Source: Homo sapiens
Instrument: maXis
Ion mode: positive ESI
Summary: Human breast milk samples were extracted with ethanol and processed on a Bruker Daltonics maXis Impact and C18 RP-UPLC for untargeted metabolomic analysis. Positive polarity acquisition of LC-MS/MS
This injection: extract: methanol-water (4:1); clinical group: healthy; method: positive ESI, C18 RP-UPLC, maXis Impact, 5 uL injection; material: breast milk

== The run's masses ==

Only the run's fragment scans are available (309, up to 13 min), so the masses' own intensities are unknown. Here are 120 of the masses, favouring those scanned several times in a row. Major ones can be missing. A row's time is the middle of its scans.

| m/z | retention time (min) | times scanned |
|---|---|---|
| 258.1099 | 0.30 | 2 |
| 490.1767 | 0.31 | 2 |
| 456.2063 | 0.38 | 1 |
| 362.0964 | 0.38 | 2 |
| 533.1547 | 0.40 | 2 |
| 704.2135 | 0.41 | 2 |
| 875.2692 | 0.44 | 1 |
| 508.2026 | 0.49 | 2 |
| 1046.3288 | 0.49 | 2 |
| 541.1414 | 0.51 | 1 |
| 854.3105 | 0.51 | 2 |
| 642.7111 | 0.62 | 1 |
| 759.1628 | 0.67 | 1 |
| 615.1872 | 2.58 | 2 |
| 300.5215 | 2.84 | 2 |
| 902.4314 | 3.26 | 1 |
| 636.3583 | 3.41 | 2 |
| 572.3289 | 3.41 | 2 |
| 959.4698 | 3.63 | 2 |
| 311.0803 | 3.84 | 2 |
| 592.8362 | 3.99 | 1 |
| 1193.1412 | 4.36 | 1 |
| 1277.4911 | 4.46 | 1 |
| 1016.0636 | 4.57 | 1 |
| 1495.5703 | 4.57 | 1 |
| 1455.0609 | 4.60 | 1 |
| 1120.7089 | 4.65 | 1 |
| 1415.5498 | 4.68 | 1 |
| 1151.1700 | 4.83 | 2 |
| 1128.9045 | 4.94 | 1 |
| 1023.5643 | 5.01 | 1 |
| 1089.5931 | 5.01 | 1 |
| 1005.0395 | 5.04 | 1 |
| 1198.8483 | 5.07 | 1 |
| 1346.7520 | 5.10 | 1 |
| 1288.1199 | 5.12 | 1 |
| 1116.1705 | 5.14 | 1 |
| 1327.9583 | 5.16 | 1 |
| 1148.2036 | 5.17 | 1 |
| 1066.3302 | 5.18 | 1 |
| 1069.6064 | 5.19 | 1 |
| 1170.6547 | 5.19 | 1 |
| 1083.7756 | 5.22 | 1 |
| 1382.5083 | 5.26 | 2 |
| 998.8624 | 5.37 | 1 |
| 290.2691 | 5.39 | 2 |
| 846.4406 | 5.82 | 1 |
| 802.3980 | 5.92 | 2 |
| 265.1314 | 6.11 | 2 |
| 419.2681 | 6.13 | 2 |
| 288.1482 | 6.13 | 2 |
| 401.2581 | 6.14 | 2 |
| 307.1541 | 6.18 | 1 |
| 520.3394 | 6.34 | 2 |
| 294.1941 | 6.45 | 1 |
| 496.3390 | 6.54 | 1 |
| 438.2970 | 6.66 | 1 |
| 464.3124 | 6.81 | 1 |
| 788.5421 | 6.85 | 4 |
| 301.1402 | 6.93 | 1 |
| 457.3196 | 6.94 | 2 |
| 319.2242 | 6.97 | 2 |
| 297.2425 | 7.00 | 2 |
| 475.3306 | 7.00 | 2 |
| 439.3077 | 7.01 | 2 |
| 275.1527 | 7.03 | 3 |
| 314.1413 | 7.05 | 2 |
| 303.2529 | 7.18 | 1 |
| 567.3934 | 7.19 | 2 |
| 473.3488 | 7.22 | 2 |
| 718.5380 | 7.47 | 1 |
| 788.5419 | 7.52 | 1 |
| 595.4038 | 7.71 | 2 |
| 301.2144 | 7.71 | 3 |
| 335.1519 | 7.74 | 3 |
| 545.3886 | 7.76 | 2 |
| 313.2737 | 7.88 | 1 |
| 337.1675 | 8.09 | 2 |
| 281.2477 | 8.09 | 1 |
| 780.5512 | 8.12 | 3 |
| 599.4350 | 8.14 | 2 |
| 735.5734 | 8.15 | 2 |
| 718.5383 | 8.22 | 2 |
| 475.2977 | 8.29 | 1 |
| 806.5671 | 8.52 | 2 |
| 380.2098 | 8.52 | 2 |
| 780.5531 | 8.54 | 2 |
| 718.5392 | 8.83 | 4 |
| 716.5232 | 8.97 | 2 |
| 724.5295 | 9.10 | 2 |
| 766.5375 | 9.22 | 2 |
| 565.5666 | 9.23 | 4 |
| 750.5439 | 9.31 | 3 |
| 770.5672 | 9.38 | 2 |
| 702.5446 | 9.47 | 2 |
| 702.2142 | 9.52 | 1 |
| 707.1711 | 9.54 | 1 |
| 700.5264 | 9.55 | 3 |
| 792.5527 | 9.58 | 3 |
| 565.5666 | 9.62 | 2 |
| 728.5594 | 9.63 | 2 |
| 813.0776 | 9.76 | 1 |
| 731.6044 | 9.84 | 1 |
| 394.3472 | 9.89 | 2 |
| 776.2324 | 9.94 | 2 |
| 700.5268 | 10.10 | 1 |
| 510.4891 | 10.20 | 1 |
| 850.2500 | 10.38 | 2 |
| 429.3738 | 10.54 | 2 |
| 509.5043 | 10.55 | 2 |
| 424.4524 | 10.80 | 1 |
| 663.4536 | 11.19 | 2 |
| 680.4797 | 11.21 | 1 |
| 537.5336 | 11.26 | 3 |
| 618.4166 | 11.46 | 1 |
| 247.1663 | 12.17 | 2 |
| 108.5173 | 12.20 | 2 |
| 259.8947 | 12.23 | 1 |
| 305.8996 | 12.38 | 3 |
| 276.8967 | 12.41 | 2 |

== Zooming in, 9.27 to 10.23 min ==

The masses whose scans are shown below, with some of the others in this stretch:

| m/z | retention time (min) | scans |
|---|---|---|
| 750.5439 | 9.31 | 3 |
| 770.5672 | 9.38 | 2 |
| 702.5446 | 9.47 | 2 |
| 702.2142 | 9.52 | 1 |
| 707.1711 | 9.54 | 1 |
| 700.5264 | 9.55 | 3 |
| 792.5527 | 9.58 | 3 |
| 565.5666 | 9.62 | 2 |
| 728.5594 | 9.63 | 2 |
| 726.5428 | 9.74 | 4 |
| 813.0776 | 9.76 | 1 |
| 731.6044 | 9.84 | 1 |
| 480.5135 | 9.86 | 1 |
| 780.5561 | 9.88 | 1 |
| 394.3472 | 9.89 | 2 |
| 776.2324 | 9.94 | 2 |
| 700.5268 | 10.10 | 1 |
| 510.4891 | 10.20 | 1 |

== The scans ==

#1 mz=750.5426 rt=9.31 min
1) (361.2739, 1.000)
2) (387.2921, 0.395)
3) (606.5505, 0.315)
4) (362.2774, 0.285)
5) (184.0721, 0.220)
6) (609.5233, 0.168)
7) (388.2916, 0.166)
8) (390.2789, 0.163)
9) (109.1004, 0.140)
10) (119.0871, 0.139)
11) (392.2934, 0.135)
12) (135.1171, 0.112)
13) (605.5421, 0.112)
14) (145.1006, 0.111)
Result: The ion is C43H77NO7P+. Class: Glycerophospholipids.
Peaks:
109.1004: C8H13+
135.1171: C10H15+
145.1006: C11H13+
184.0721: C5H15NO4P+
361.2739: C23H37O3+
387.2921: C28H37N+•
390.2789: C27H36NO+
609.5233: C41H69O3+

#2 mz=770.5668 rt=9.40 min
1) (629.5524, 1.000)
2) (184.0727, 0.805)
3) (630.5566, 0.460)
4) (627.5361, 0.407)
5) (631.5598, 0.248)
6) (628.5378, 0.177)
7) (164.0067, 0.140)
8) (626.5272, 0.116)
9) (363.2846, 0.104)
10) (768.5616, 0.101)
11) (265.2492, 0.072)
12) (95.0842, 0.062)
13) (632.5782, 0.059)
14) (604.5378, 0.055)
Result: The ion is C43H81NO8P+. Class: Glycerophospholipids.
Peaks:
184.0727: C5H15NO4P+
626.5272: C37H73NO4P+
627.5361: C41H71O4+
629.5524: C41H73O4+

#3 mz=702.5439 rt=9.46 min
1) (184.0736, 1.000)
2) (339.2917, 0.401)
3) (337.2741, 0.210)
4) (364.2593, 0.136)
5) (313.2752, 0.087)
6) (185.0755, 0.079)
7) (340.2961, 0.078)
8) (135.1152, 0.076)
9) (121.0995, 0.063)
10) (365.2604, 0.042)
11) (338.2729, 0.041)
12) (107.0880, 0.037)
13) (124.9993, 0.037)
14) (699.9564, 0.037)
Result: The ion is C39H77NO7P+. Class: Glycerophospholipids.
Peaks:
184.0736: C5H15NO4P+
337.2741: C21H37O3+
339.2917: C24H37N+•
364.2593: C18H39NO4P+

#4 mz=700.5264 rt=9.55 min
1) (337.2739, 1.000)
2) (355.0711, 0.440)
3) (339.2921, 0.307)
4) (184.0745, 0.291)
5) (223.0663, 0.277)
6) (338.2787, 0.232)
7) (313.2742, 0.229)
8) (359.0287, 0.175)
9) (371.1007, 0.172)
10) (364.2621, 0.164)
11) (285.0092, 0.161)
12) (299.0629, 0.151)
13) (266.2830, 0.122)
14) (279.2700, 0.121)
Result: Ion C39H75NO7P+, likely [M+H]+ of C39H74NO7P; structure open. Class: Glycerophospholipids.
Peaks:
266.2830: C18H36N+
313.2742: C19H37O3+
337.2739: C21H37O3+
339.2921: C24H37N+•

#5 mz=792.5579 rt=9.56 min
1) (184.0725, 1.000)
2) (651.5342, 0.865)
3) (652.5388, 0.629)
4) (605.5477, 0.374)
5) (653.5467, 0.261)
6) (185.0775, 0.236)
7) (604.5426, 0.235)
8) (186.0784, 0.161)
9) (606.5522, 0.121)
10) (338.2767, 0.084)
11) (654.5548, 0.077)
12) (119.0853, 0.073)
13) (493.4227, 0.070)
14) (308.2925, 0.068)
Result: The ion is C45H79NO8P+. Class: Glycerophospholipids.
Peaks:
119.0853: C9H11+
184.0725: C5H15NO4P+
308.2925: C20H38NO+
493.4227: C31H57O4+
605.5477: C39H73O4+
651.5342: C43H71O4+
653.5467: C43H73O4+

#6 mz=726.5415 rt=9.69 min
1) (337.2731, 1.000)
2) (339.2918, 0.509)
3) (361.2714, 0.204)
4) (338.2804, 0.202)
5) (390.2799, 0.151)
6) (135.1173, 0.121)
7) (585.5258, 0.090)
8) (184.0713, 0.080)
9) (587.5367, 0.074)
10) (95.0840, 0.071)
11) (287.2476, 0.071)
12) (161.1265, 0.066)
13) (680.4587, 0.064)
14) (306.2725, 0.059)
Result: The ion is C41H77NO7P+. Class: Glycerophospholipids.
Peaks:
135.1173: C10H15+
337.2731: C21H37O3+
338.2804: C17H41NO3P+
339.2918: C24H37N+•
361.2714: C23H37O3+
390.2799: C27H36NO+
585.5258: C39H69O3+
587.5367: C39H71O3+

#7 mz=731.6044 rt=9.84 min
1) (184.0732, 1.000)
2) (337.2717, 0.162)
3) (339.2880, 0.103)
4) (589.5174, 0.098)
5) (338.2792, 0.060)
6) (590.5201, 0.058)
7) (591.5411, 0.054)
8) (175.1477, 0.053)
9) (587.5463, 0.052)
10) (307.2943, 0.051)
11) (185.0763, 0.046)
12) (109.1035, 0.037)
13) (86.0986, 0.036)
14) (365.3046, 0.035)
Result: sphingomyelin; SM 36:1;O2; C41H83N2O6P; [M+H]+.
Peaks:
175.1477: C13H19+
184.0732: C5H15NO4P+
337.2717: C21H37O3+
339.2880: C21H39O3+

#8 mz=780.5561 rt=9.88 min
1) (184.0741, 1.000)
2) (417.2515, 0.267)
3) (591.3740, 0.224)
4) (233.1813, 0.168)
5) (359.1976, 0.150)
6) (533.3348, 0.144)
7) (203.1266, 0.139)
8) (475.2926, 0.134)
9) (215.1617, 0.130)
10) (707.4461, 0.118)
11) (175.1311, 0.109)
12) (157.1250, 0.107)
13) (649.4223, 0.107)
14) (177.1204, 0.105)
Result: phosphatidylcholine; PC 36:5; C44H78NO8P; [M+H]+.
Peaks:
203.1266: C10H19O4+
359.1976: C18H32O5P+
417.2515: C24H35NO5+•
649.4223: C37H62O7P+

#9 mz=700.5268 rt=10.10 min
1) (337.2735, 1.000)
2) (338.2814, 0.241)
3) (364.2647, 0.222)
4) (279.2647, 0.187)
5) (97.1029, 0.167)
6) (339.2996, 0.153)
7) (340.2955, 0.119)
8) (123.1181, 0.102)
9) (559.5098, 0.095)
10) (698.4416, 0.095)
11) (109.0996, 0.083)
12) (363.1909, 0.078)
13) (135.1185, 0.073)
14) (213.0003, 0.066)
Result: Ion C39H75NO7P+, likely [M+H]+ of C39H74NO7P; structure open. Class: Glycerophospholipids.
Peaks:
337.2735: C21H37O3+
338.2814: C17H41NO3P+
363.1909: C17H32O6P+
364.2647: C25H34NO+
559.5098: C37H67O3+

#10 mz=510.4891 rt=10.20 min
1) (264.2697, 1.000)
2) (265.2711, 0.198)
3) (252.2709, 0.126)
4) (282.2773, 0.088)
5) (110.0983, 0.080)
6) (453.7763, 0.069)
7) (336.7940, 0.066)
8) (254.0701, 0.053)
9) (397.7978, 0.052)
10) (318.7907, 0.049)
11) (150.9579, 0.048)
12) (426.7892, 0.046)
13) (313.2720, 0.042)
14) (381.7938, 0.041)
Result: The fragments point to ceramide: Cer 18:1;O2/14:0, C32H63NO3, [M+H]+. Double-bond positions are not determined.
Peaks:
282.2773: C18H36NO+
313.2720: C19H37O3+

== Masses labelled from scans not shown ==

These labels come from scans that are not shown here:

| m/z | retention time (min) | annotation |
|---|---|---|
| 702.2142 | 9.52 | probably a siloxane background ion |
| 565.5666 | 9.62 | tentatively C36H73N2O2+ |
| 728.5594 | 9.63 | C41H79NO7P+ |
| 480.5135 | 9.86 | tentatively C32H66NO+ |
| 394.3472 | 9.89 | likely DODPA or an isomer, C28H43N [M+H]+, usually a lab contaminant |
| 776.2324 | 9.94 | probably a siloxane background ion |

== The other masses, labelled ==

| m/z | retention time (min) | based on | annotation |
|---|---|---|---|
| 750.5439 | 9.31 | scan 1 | C43H77NO7P+ |
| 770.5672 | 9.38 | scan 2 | C43H81NO8P+ |
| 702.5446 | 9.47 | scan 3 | C39H77NO7P+ |
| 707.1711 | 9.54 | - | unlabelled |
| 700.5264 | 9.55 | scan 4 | probably C39H74NO7P [M+H]+ |
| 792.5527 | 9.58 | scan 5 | C45H79NO8P+ |
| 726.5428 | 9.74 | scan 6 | C41H77NO7P+ |
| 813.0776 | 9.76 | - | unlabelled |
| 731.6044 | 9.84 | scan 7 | SM 36:1;O2, C41H83N2O6P [M+H]+ |
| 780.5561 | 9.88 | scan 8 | PC 36:5, C44H78NO8P [M+H]+ |
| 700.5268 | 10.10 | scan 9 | probably C39H74NO7P [M+H]+ |
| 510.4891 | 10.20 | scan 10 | Cer 18:1;O2/14:0, C32H63NO3 [M+H]+ |